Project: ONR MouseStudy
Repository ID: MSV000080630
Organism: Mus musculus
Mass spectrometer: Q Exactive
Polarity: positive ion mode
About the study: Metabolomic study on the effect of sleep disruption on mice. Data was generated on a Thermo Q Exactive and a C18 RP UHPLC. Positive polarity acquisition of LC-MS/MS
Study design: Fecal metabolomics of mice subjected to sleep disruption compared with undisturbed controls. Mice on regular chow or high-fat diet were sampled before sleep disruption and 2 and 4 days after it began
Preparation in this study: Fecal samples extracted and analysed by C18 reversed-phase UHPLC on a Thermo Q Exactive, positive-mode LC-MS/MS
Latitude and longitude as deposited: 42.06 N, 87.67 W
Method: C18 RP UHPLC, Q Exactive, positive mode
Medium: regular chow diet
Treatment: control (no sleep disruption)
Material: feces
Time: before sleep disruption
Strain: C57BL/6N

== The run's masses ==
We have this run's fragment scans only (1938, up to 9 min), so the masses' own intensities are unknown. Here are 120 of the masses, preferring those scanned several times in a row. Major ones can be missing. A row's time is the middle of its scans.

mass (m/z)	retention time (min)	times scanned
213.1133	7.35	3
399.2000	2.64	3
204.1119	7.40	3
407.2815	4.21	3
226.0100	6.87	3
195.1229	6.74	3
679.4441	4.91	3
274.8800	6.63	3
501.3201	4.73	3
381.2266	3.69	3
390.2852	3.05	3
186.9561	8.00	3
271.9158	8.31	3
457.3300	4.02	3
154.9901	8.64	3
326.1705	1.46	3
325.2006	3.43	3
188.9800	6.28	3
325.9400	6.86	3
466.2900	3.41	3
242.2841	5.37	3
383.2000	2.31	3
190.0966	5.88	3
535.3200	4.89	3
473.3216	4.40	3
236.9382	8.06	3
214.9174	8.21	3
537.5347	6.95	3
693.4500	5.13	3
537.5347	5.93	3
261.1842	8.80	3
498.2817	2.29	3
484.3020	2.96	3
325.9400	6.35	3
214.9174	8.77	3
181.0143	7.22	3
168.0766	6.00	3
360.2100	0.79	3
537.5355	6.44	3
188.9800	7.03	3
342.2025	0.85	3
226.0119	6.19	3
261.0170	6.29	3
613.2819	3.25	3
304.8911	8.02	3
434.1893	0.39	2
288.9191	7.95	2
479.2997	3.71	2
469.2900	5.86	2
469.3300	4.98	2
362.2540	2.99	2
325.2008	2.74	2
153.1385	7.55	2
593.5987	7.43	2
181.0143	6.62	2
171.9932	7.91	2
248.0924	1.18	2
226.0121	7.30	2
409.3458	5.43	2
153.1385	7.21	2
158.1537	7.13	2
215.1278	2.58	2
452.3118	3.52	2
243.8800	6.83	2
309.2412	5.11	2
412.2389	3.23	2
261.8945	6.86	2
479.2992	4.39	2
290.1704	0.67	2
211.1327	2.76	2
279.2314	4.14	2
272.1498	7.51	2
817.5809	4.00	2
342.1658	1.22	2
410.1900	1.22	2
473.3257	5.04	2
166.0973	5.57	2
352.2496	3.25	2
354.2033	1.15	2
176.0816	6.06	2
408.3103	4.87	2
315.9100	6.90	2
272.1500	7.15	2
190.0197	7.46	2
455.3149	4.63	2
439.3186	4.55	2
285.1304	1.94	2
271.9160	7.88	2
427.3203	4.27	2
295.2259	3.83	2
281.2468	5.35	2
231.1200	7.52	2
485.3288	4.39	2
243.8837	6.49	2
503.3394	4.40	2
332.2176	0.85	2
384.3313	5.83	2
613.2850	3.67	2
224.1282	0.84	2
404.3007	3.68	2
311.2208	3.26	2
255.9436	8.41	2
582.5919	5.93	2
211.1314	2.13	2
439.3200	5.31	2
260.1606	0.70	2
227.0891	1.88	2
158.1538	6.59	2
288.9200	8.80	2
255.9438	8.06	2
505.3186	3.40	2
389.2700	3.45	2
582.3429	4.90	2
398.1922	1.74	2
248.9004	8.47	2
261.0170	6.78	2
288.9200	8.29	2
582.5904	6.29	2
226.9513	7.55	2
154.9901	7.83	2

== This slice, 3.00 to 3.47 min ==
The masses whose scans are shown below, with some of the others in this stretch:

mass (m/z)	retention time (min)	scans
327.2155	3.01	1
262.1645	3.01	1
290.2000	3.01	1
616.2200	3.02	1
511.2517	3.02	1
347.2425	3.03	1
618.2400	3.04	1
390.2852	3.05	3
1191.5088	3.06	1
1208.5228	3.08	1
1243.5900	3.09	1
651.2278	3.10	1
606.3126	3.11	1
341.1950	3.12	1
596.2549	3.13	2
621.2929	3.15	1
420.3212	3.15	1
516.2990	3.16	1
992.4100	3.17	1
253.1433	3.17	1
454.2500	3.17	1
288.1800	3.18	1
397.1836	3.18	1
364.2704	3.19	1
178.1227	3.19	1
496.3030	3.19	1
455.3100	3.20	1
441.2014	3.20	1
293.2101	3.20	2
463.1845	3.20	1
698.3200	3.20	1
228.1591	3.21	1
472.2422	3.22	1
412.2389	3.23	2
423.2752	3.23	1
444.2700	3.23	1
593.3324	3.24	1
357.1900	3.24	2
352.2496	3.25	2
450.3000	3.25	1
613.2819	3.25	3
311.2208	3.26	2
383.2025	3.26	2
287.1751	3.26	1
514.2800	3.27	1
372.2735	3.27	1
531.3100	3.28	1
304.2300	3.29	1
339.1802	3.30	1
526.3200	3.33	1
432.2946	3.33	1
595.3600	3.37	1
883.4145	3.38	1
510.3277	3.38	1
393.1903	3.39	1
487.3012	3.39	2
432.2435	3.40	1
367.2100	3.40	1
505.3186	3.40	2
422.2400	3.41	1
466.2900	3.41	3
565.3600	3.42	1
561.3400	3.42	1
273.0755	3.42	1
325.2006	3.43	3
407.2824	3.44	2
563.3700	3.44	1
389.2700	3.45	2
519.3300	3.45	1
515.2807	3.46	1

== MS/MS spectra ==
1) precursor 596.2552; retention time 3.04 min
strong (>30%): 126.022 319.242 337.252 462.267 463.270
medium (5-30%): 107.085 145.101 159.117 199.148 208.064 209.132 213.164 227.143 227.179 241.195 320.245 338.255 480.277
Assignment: [M+H]+ of C26H45NO10S2; a weak lead is 3-Sulfocholyltaurine, CC(CCC(=O)NCCS(=O)(=O)O)C1CCC2C3C(O)CC4CC(OS(=O)(=O)O)CCC4(C)C3CC(O)C12C or something close to it. (p = 0.52).
Ranked candidates for C26H45NO10S2 [M+H]+:
0.40 3-Sulfocholyltaurine, CC(CCC(=O)NCCS(=O)(=O)O)C1CCC2C3C(O)CC4CC(OS(=O)(=O)O)CCC4(C)C3CC(O)C12C
0.13 CC(CCC(=O)NCCS(=O)(=O)O)C1CCC2C3C(OS(=O)(=O)O)CC4CC(O)CCC4(C)C3CC(O)C12C
0.06 CC(CCC(=O)NCCS(=O)(=O)O)C1CCC2C3C(OS(=O)(=O)O)C(O)C4CC(O)CCC4(C)C3CCC12C
0.41 something else
Peak formulas, by exact mass:
m/z 107.085 C8H11+
m/z 126.022 C2H8NO3S+
m/z 145.101 C11H13+
m/z 159.117 C12H15+
m/z 199.148 C15H19+
m/z 208.064 C7H14NO4S+
m/z 209.132 C16H17+
m/z 213.164 C16H21+
m/z 227.143 C16H19O+
m/z 227.179 C17H23+
m/z 241.195 C18H25+
m/z 319.242 C24H31+
m/z 337.252 C24H33O+
m/z 462.267 C22H40NO9+

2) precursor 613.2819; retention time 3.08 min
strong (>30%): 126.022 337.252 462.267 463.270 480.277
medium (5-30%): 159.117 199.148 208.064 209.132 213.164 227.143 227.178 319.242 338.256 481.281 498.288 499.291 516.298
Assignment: [M+NH4]+ of C26H45NO10S2; a weak lead is 3-Sulfocholyltaurine, CC(CCC(=O)NCCS(=O)(=O)O)C1CCC2C3C(O)CC4CC(OS(=O)(=O)O)CCC4(C)C3CC(O)C12C or something close to it. (p = 0.52).
Ranked candidates for C26H45NO10S2 [M+NH4]+:
0.28 3-Sulfocholyltaurine, CC(CCC(=O)NCCS(=O)(=O)O)C1CCC2C3C(O)CC4CC(OS(=O)(=O)O)CCC4(C)C3CC(O)C12C
0.14 CC(CCC(=O)NCCS(=O)(=O)O)C1CCC2C3C(OS(=O)(=O)O)CC4CC(O)CCC4(C)C3CC(O)C12C
0.03 CC(CCC(=O)NCCS(=O)(=O)O)C1CCC2C3C(O)CC4CC(O)CCC4(C)C3CC(OS(=O)(=O)O)C12C (in silico)
0.55 something else
Peak formulas, by exact mass:
m/z 126.022 C2H8NO3S+
m/z 159.117 C12H15+
m/z 199.148 C15H19+
m/z 208.064 C7H14NO4S+
m/z 213.164 C16H21+
m/z 227.143 C16H19O+
m/z 227.178 C17H23+
m/z 462.267 C22H40NO9+
m/z 480.277 C22H42NO10+
m/z 516.298 C26H46NO7S+

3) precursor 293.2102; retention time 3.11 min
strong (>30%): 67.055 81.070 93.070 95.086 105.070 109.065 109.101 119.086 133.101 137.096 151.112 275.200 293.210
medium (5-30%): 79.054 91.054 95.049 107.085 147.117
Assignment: The ion is C18H29O3+. (p = 1.00).
Peak formulas, by exact mass:
m/z 67.055 C5H7+
m/z 79.054 C6H7+
m/z 81.070 C6H9+
m/z 91.054 C7H7+
m/z 93.070 C7H9+
m/z 95.049 C6H7O+
m/z 95.086 C7H11+
m/z 105.070 C8H9+
m/z 107.085 C8H11+
m/z 109.065 C7H9O+
m/z 109.101 C8H13+
m/z 119.086 C9H11+
m/z 137.096 C9H13O+
m/z 147.117 C11H15+
m/z 151.112 C10H15O+
m/z 275.200 C18H27O2+
m/z 293.210 precursor

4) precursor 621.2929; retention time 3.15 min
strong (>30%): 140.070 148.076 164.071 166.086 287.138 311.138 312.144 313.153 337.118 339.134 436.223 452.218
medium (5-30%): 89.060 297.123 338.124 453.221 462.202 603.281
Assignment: C33H41N4O8+; most likely C33H40N4O8 as [M+H]+. No structure assigned. (p = 0.98).
Peak formulas, by exact mass:
m/z 140.070 C7H10NO2+
m/z 148.076 C9H10NO+
m/z 164.071 C9H10NO2+
m/z 166.086 C9H12NO2+
m/z 287.138 C16H19N2O3+
m/z 297.123 C17H17N2O3+
m/z 311.138 C18H19N2O3+
m/z 313.153 C18H21N2O3+
m/z 337.118 C19H17N2O4+
m/z 338.124 C16H20NO7+
m/z 339.134 C19H19N2O4+
m/z 436.223 C25H30N3O4+
m/z 452.218 C25H30N3O5+
m/z 462.202 C26H28N3O5+
m/z 603.281 C33H39N4O7+

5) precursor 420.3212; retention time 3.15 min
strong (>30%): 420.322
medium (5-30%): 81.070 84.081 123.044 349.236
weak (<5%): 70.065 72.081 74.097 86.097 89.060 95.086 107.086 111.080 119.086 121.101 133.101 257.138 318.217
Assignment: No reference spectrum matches. No confident formula. Fragments with one fitting formula: 119.086 C9H11+, 107.086 C8H11+, 95.086 C7H11+, 89.060 C4H9O2+, 86.097 C5H12N+, 84.081 C5H10N+, 81.070 C6H9+, 74.097 C4H12N+, 72.081 C4H10N+, 70.065 C4H8N+.

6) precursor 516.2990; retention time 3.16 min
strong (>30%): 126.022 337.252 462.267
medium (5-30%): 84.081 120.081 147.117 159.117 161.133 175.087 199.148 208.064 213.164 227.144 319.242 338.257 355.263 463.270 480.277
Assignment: Likely taurohyocholic acid, CC(CCC(=O)NCCS(=O)(=O)O)C1CCC2C3C(O)C(O)C4CC(O)CCC4(C)C3CCC12C or a close isomer (C26H45NO7S, [M+H]+). (p = 0.72). Likely class: Steroids and steroid derivatives.
Ranked candidates for C26H45NO7S [M+H]+:
0.29 taurohyocholic acid, CC(CCC(=O)NCCS(=O)(=O)O)C1CCC2C3C(O)C(O)C4CC(O)CCC4(C)C3CCC12C
0.12 CC(CCC(=O)NCCS(=O)(=O)O)C1CCC2C3(O)CCC4CC(O)CCC4(C)C3CC(O)C12C
0.04 CC(CCC(=O)NCCS(=O)(=O)O)C1CCC2C3C(O)CC4CC(O)CCC4(C)C3(O)CCC12C
0.55 something else
Peak formulas, by exact mass:
m/z 84.081 C5H10N+
m/z 120.081 C8H10N+
m/z 126.022 C2H8NO3S+
m/z 147.117 C11H15+
m/z 159.117 C12H15+
m/z 161.133 C12H17+
m/z 199.148 C15H19+
m/z 208.064 C7H14NO4S+
m/z 213.164 C16H21+
m/z 227.144 C16H19O+
m/z 319.242 C24H31+
m/z 337.252 C24H33O+
m/z 355.263 C24H35O2+
m/z 462.267 C26H40NO4S+
m/z 480.277 C26H42NO5S+

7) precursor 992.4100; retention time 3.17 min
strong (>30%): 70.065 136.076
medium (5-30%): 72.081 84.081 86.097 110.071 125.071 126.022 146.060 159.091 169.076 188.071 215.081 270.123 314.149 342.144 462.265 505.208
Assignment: Likely Legumenin, CC(C)C1NC(=O)C2NC(=O)C(Cc3ccc(O)cc3)NC(=O)C3CCCN3C(=O)C3CC(Oc4ccc(cc4)CC(NC1=O)C(=O)NC(C(C)O)C(=O)NC(C(=O)O)Cc1cn2c2ccccc12)C(=O)N3 or a close isomer (C50H57N9O13, [M+H]+). (p = 0.89).
Ranked candidates for C50H57N9O13 [M+H]+:
0.38 Legumenin, CC(C)C1NC(=O)C2NC(=O)C(Cc3ccc(O)cc3)NC(=O)C3CCCN3C(=O)C3CC(Oc4ccc(cc4)CC(NC1=O)C(=O)NC(C(C)O)C(=O)NC(C(=O)O)Cc1cn2c2ccccc12)C(=O)N3
0.62 something else
Peak formulas, by exact mass:
m/z 70.065 C4H8N+
m/z 72.081 C4H10N+
m/z 84.081 C5H10N+
m/z 86.097 C5H12N+
m/z 110.071 C5H8N3+
m/z 125.071 C6H9N2O+
m/z 136.076 C8H10NO+
m/z 146.060 C9H8NO+
m/z 159.091 C10H11N2+
m/z 169.076 C11H9N2+
m/z 188.071 C11H10NO2+
m/z 215.081 C12H11N2O2+
m/z 270.123 C15H16N3O2+

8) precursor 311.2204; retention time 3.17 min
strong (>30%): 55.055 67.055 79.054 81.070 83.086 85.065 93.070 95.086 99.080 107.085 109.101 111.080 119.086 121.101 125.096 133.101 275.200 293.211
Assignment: The ion is C18H31O4+. (p = 1.00).
Peak formulas, by exact mass:
m/z 55.055 C4H7+
m/z 67.055 C5H7+
m/z 79.054 C6H7+
m/z 81.070 C6H9+
m/z 83.086 C6H11+
m/z 85.065 C5H9O+
m/z 93.070 C7H9+
m/z 95.086 C7H11+
m/z 99.080 C6H11O+
m/z 107.085 C8H11+
m/z 109.101 C8H13+
m/z 111.080 C7H11O+
m/z 119.086 C9H11+
m/z 125.096 C8H13O+
m/z 275.200 C18H27O2+
m/z 293.211 C18H29O3+

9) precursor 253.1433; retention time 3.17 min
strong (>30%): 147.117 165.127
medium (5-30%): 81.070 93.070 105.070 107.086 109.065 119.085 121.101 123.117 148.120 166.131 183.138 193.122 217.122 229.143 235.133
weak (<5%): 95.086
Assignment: The ion is C14H21O4+. (p = 0.99).
Peak formulas, by exact mass:
m/z 81.070 C6H9+
m/z 93.070 C7H9+
m/z 95.086 C7H11+
m/z 105.070 C8H9+
m/z 107.086 C8H11+
m/z 109.065 C7H9O+
m/z 119.085 C9H11+
m/z 123.117 C9H15+
m/z 147.117 C11H15+
m/z 165.127 C11H17O+
m/z 183.138 C11H19O2+
m/z 193.122 C12H17O2+
m/z 217.122 C14H17O2+
m/z 235.133 C14H19O3+

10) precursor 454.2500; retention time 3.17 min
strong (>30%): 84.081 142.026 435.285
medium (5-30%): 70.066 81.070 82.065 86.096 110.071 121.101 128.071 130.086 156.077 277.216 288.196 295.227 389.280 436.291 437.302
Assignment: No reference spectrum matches. No confident formula. Fragments with one fitting formula: 86.096 C5H12N+, 84.081 C5H10N+, 82.065 C5H8N+, 81.070 C6H9+, 70.066 C4H8N+.

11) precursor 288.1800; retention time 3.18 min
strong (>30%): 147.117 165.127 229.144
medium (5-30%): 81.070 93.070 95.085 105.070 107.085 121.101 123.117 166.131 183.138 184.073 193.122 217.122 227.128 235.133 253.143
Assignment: C14H26NO5+; most likely C14H22O5 as [M+NH4]+. No structure assigned. (p = 0.98).
Peak formulas, by exact mass:
m/z 81.070 C6H9+
m/z 93.070 C7H9+
m/z 95.085 C7H11+
m/z 105.070 C8H9+
m/z 107.085 C8H11+
m/z 123.117 C9H15+
m/z 147.117 C11H15+
m/z 165.127 C11H17O+
m/z 183.138 C11H19O2+
m/z 193.122 C12H17O2+
m/z 217.122 C14H17O2+
m/z 227.128 C12H19O4+
m/z 229.144 C12H21O4+
m/z 235.133 C14H19O3+
m/z 253.143 C14H21O4+

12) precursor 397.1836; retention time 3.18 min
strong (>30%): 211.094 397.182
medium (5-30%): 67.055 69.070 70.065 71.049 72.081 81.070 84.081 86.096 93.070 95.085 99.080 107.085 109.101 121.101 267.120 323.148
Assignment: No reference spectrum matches. No confident formula. Fragments with one fitting formula: 109.101 C8H13+, 107.085 C8H11+, 95.085 C7H11+, 93.070 C7H9+, 86.096 C5H12N+, 84.081 C5H10N+, 81.070 C6H9+, 72.081 C4H10N+, 71.049 C4H7O+, 70.065 C4H8N+, 69.070 C5H9+, 67.055 C5H7+.

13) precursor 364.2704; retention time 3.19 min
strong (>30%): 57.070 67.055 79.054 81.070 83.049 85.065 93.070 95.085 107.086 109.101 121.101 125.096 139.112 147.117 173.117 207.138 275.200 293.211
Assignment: The ion is C18H38NO6+. (p = 0.99).
Peak formulas, by exact mass:
m/z 57.070 C4H9+
m/z 67.055 C5H7+
m/z 79.054 C6H7+
m/z 81.070 C6H9+
m/z 83.049 C5H7O+
m/z 85.065 C5H9O+
m/z 93.070 C7H9+
m/z 95.085 C7H11+
m/z 107.086 C8H11+
m/z 109.101 C8H13+
m/z 125.096 C8H13O+
m/z 139.112 C9H15O+
m/z 147.117 C11H15+
m/z 173.117 C9H17O3+
m/z 275.200 C18H27O2+
m/z 293.211 C18H29O3+

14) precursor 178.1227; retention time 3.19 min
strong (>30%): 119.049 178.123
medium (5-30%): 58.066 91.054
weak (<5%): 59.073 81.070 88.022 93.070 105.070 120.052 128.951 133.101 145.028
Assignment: The ion is C11H16NO+. (p = 1.00).
Ranked candidates for C11H16NO [M]+:
0.34 (3-formylphenyl)methyl-trimethylazanium, C[N+](C)(C)Cc1cccc(C=O)c1
0.27 (2-formylphenyl)methyl-trimethylazanium, C[N+](C)(C)Cc1ccccc1C=O
0.16 trimethyl(phenacyl)azanium, C[N+](C)(C)CC(=O)c1ccccc1
0.04 (4-formylphenyl)methyl-trimethylazanium, C[N+](C)(C)Cc1ccc(C=O)cc1
0.19 something else
Peak formulas, by exact mass:
m/z 58.066 C3H8N+
m/z 91.054 C7H7+
m/z 119.049 C8H7O+
m/z 178.123 precursor

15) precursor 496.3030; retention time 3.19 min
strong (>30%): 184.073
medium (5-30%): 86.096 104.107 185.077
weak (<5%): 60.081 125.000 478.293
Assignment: [M+H]+ of PC 15:0, C23H46NO8P. (p = 0.95).
Peak formulas, by exact mass:
m/z 86.096 C5H12N+
m/z 104.107 C5H14NO+
m/z 125.000 C2H6O4P+
m/z 184.073 C5H15NO4P+
m/z 478.293 C23H45NO7P+

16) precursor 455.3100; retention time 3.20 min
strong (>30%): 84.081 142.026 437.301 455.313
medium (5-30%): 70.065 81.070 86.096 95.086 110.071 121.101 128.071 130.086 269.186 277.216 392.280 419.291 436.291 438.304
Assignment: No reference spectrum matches. No confident formula. Neutral losses: H2O to 437.301, 2 H2O to 419.291. Fragments with one fitting formula: 95.086 C7H11+, 86.096 C5H12N+, 84.081 C5H10N+, 81.070 C6H9+, 70.065 C4H8N+.

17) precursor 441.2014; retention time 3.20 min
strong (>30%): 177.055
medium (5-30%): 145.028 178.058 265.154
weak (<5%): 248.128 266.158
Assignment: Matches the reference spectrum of Diferuloyl putrescine. Formula C24H28N2O6, ion [M+H]+, structure c1(C=CC(=O)NCCCCNC(=O)C=Cc2ccc(O)c(OC)c2)ccc(O)c(OC)c1.
Peak formulas, by exact mass:
m/z 145.028 C9H5O2+
m/z 177.055 C10H9O3+ feruloyl acylium
m/z 248.128 C14H18NO3+ (piece *CCCCNC(=O)C=Cc1ccc(O)c(OC)c1)
m/z 265.154 C14H21N2O3+ (piece *NCCCCNC(=O)C=Cc1ccc(O)c(OC)c1)

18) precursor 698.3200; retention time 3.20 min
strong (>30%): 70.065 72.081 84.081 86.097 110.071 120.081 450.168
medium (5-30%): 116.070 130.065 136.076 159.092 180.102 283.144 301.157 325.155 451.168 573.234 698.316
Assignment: C35H48N5O8S+; most likely C35H47N5O8S as [M+H]+. No structure assigned. This scan alone may not settle the call. (p = 0.78).
Peak formulas, by exact mass:
m/z 70.065 C4H8N+
m/z 72.081 C4H10N+
m/z 84.081 C5H10N+
m/z 86.097 C5H12N+
m/z 110.071 C5H8N3+
m/z 116.070 C5H10NO2+
m/z 120.081 C8H10N+
m/z 130.065 C9H8N+
m/z 136.076 C8H10NO+
m/z 159.092 C10H11N2+
m/z 180.102 C10H14NO2+
m/z 451.168 C25H27N2O4S+
m/z 698.316 precursor

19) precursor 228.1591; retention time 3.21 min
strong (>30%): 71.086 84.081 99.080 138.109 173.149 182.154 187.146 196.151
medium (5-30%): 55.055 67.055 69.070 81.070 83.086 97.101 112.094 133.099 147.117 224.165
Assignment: C12H22NO3+; most likely C12H21NO3 as [M+H]+. No structure assigned. Some main peaks are unassigned, so the spectrum may be mixed.

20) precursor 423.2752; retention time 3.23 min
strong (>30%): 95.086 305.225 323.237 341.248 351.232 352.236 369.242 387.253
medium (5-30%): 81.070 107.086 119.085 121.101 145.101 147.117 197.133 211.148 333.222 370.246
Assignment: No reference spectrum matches. Ranked ion formulas (unconfirmed): C25H35N4O2+ 0.18. Neutral losses: 2 H2O to 387.253, 3 H2O to 369.242. Fragments with one fitting formula: 147.117 C11H15+, 145.101 C11H13+, 119.085 C9H11+, 107.086 C8H11+, 95.086 C7H11+, 81.070 C6H9+.

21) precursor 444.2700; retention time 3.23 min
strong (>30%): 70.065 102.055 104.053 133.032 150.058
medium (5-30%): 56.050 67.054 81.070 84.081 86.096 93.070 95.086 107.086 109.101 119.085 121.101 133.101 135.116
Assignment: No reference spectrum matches. No confident formula. Fragments with one fitting formula: 135.116 C10H15+, 119.085 C9H11+, 109.101 C8H13+, 107.086 C8H11+, 102.055 C4H8NO2+, 95.086 C7H11+, 93.070 C7H9+, 86.096 C5H12N+, 84.081 C5H10N+, 81.070 C6H9+, 70.065 C4H8N+, 67.054 C5H7+, 56.050 C3H6N+.

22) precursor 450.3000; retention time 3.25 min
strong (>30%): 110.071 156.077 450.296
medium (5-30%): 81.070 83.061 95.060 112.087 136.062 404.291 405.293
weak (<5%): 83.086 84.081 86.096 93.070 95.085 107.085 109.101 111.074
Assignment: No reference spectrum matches. No confident formula. Fragments with one fitting formula: 107.085 C8H11+, 95.085 C7H11+, 95.060 C5H7N2+, 93.070 C7H9+, 86.096 C5H12N+, 84.081 C5H10N+, 83.086 C6H11+, 83.061 C4H7N2+, 81.070 C6H9+.

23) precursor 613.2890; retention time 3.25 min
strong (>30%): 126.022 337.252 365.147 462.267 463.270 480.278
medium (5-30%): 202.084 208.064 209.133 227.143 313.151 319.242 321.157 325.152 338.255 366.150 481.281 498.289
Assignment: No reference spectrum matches. No confident formula.

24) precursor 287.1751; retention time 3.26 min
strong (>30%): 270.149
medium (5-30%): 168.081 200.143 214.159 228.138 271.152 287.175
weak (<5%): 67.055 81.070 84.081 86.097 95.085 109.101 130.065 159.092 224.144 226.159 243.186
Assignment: C17H23N2O2+; most likely C17H22N2O2 as [M+H]+. No structure assigned. (p = 0.95).
Peak formulas, by exact mass:
m/z 168.081 C12H10N+
m/z 200.143 C14H18N+
m/z 214.159 C15H20N+
m/z 226.159 C16H20N+
m/z 228.138 C15H18NO+
m/z 243.186 C16H23N2+
m/z 270.149 C17H20NO2+
m/z 287.175 precursor

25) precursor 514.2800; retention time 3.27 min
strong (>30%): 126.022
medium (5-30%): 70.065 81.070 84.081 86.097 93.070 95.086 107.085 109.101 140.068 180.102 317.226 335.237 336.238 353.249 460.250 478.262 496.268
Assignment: C26H44NO7S+; most likely C26H43NO7S as [M+H]+. No structure assigned. (p = 0.91). Likely class: Steroids and steroid derivatives.
Ranked candidates for C26H43NO7S [M+H]+:
0.06 CC(CCC(=O)NCCS(=O)(=O)O)C1CCC2C3C(=O)C(O)C4CC(O)CCC4(C)C3CCC12C (in silico)
0.06 7-oxo-taurodeoxycholate, CC(CCC(=O)NCCS(=O)(=O)O)C1CCC2C3C(=O)CC4CC(O)CCC4(C)C3CC(O)C12C
0.88 something else
Peak formulas, by exact mass:
m/z 70.065 C4H8N+
m/z 81.070 C6H9+
m/z 84.081 C5H10N+
m/z 86.097 C5H12N+
m/z 93.070 C7H9+
m/z 95.086 C7H11+
m/z 107.085 C8H11+
m/z 109.101 C8H13+
m/z 126.022 C2H8NO3S+
m/z 180.102 C10H14NO2+
m/z 317.226 C24H29+
m/z 335.237 C24H31O+
m/z 353.249 C24H33O2+
m/z 460.250 C26H38NO4S+
m/z 478.262 C26H40NO5S+

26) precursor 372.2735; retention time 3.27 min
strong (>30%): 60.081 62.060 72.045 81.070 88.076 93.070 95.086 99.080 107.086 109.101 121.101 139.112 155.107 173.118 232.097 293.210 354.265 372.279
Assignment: Tentative composition C20H38NO5+. (p = 0.69).
Peak formulas, by exact mass:
m/z 60.081 C3H10N+
m/z 62.060 C2H8NO+
m/z 72.045 C3H6NO+
m/z 81.070 C6H9+
m/z 88.076 C4H10NO+
m/z 93.070 C7H9+
m/z 95.086 C7H11+
m/z 99.080 C6H11O+
m/z 107.086 C8H11+
m/z 109.101 C8H13+
m/z 139.112 C9H15O+
m/z 155.107 C9H15O2+
m/z 173.118 C9H17O3+
m/z 293.210 C18H29O3+
m/z 354.265 C20H36NO4+
m/z 372.279 precursor

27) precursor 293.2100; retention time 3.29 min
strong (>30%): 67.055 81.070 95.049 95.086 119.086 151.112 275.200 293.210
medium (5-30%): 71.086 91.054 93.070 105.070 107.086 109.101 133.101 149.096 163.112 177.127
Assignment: The ion is C18H29O3+. (p = 1.00).
Peak formulas, by exact mass:
m/z 67.055 C5H7+
m/z 71.086 C5H11+
m/z 81.070 C6H9+
m/z 91.054 C7H7+
m/z 93.070 C7H9+
m/z 95.049 C6H7O+
m/z 95.086 C7H11+
m/z 105.070 C8H9+
m/z 107.086 C8H11+
m/z 109.101 C8H13+
m/z 119.086 C9H11+
m/z 149.096 C10H13O+
m/z 151.112 C10H15O+
m/z 163.112 C11H15O+
m/z 177.127 C12H17O+
m/z 275.200 C18H27O2+
m/z 293.210 precursor

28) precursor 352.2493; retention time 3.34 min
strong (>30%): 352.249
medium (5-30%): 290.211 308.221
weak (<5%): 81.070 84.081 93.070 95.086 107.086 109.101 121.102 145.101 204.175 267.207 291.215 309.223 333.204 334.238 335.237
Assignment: Tentative composition C20H34NO4+. (p = 0.76).
Peak formulas, by exact mass:
m/z 81.070 C6H9+
m/z 84.081 C5H10N+
m/z 93.070 C7H9+
m/z 95.086 C7H11+
m/z 107.086 C8H11+
m/z 109.101 C8H13+
m/z 145.101 C11H13+
m/z 204.175 C14H22N+
m/z 290.211 C18H28NO2+
m/z 308.221 C18H30NO3+
m/z 334.238 C20H32NO3+
m/z 352.249 precursor

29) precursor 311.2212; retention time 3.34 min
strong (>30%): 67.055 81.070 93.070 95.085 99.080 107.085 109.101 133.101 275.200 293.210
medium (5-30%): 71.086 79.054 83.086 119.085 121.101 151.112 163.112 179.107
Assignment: Formula only (level 4): ion C18H31O4+; adduct uncertain.
Peak formulas, by exact mass:
m/z 67.055 C5H7+
m/z 71.086 C5H11+
m/z 79.054 C6H7+
m/z 81.070 C6H9+
m/z 83.086 C6H11+
m/z 93.070 C7H9+
m/z 95.085 C7H11+
m/z 99.080 C6H11O+
m/z 107.085 C8H11+
m/z 109.101 C8H13+
m/z 119.085 C9H11+
m/z 151.112 C10H15O+
m/z 163.112 C11H15O+
m/z 179.107 C11H15O2+
m/z 275.200 C18H27O2+
m/z 293.210 C18H29O3+

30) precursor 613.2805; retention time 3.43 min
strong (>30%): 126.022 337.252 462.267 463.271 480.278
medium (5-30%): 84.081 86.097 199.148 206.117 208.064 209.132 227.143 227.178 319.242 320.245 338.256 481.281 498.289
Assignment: [M+NH4]+ of C26H45NO10S2; a weak lead is 3-Sulfocholyltaurine, CC(CCC(=O)NCCS(=O)(=O)O)C1CCC2C3C(O)CC4CC(OS(=O)(=O)O)CCC4(C)C3CC(O)C12C or something close to it. (p = 0.52). Likely class: Steroids and steroid derivatives.
Ranked candidates for C26H45NO10S2 [M+NH4]+:
0.28 3-Sulfocholyltaurine, CC(CCC(=O)NCCS(=O)(=O)O)C1CCC2C3C(O)CC4CC(OS(=O)(=O)O)CCC4(C)C3CC(O)C12C
0.14 CC(CCC(=O)NCCS(=O)(=O)O)C1CCC2C3C(OS(=O)(=O)O)CC4CC(O)CCC4(C)C3CC(O)C12C
0.03 CC(CCC(=O)NCCS(=O)(=O)O)C1CCC2C3C(O)CC4CC(O)CCC4(C)C3CC(OS(=O)(=O)O)C12C (in silico)
0.55 something else
Peak formulas, by exact mass:
m/z 84.081 C5H10N+
m/z 86.097 C5H12N+
m/z 126.022 C2H8NO3S+
m/z 199.148 C15H19+
m/z 206.117 C12H16NO2+
m/z 208.064 C7H14NO4S+
m/z 227.143 C16H19O+
m/z 462.267 C22H40NO9+
m/z 480.278 C22H42NO10+
m/z 498.289 C23H48NO6S2+

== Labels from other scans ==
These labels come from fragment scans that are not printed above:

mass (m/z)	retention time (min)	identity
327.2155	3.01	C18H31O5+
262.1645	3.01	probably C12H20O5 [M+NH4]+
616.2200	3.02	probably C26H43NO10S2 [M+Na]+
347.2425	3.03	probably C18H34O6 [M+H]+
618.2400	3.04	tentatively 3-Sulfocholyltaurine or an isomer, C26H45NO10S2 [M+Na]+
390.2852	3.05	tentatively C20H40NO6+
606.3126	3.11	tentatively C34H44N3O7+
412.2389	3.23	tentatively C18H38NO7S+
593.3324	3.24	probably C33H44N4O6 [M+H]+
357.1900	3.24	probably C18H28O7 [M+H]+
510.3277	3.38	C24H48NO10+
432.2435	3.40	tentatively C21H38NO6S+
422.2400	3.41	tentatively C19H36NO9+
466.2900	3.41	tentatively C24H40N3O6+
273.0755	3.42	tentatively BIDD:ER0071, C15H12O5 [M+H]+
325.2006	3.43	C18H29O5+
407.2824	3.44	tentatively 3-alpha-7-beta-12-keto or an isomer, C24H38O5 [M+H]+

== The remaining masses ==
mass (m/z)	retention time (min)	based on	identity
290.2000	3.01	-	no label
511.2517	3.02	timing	probably [2M+Na]+ of the molecule that gives 262.1645 (C12H20O5)
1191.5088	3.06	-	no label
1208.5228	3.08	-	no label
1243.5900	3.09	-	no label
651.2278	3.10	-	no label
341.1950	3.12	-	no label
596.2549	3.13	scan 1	tentatively 3-Sulfocholyltaurine or an isomer, C26H45NO10S2 [M+H]+
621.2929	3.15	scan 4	probably C33H40N4O8 [M+H]+
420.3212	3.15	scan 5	no label
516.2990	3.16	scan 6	likely taurohyocholic acid or an isomer, C26H45NO7S [M+H]+
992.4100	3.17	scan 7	likely Legumenin or an isomer, C50H57N9O13 [M+H]+
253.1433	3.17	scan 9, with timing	probably [M+H-H2O]+ of the molecule that gives 288.1800 (C14H22O5)
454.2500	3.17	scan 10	no label
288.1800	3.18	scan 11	probably C14H22O5 [M+NH4]+
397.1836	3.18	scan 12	no label
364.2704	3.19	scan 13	C18H38NO6+
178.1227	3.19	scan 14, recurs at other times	C11H16NO+ (perhaps background, or a peak's tail)
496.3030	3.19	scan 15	PC 15:0, C23H46NO8P [M+H]+
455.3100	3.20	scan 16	no label
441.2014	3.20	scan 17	putatively Diferuloyl putrescine, C24H28N2O6 [M+H]+
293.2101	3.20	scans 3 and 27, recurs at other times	C18H29O3+ (perhaps background, or a peak's tail)
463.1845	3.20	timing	probably [M+Na]+ of the molecule that gives 441.2014 (putatively Diferuloyl putrescine)
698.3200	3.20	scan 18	probably C35H47N5O8S [M+H]+
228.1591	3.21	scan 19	probably C12H21NO3 [M+H]+ (the spectrum may be mixed)
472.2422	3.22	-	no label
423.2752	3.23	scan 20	no label
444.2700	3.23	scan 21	no label
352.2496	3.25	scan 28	tentatively C20H34NO4+
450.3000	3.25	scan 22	no label
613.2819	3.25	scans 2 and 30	tentatively 3-Sulfocholyltaurine or an isomer, C26H45NO10S2 [M+NH4]+
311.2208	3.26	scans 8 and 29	C18H31O4+
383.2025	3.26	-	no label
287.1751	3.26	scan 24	probably C17H22N2O2 [M+H]+
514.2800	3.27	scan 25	probably C26H43NO7S [M+H]+
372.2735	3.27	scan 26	tentatively C20H38NO5+
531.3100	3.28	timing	probably [M+NH4]+ of the molecule that gives 514.2800 (C26H43NO7S)
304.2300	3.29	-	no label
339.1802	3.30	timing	probably [M+H-H2O]+ of the molecule that gives 357.1900 (C18H28O7)
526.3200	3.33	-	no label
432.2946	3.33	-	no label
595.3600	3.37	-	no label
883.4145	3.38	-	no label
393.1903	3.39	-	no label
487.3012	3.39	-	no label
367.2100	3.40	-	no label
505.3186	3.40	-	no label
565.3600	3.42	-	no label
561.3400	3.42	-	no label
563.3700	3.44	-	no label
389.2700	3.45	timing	probably [M+H-H2O]+ of the molecule that gives 407.2824 (tentatively 3-alpha-7-beta-12-keto or an isomer)
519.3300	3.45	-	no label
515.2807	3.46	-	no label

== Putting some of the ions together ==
- At 3.01 min, 2 masses probably come from one molecule, C12H20O5: 262.1645 [M+NH4]+ and 511.2517 [2M+Na]+.
- At 3.18 min, 2 masses probably come from one molecule, C14H22O5: 288.1800 [M+NH4]+ and 253.1433 [M+H-H2O]+.
- At 3.20 min, 2 masses probably come from one molecule, putatively Diferuloyl putrescine (C24H28N2O6): 441.2014 [M+H]+ and 463.1845 [M+Na]+.
- At 3.24 min, 2 masses probably come from one molecule, C18H28O7: 357.1900 [M+H]+ and 339.1802 [M+H-H2O]+.
- At 3.27 min, 2 masses probably come from one molecule, C26H43NO7S: 514.2800 [M+H]+ and 531.3100 [M+NH4]+.
- At 3.44 min, 2 masses probably come from one molecule, tentatively 3-alpha-7-beta-12-keto or an isomer (C24H38O5): 407.2824 [M+H]+ and 389.2700 [M+H-H2O]+.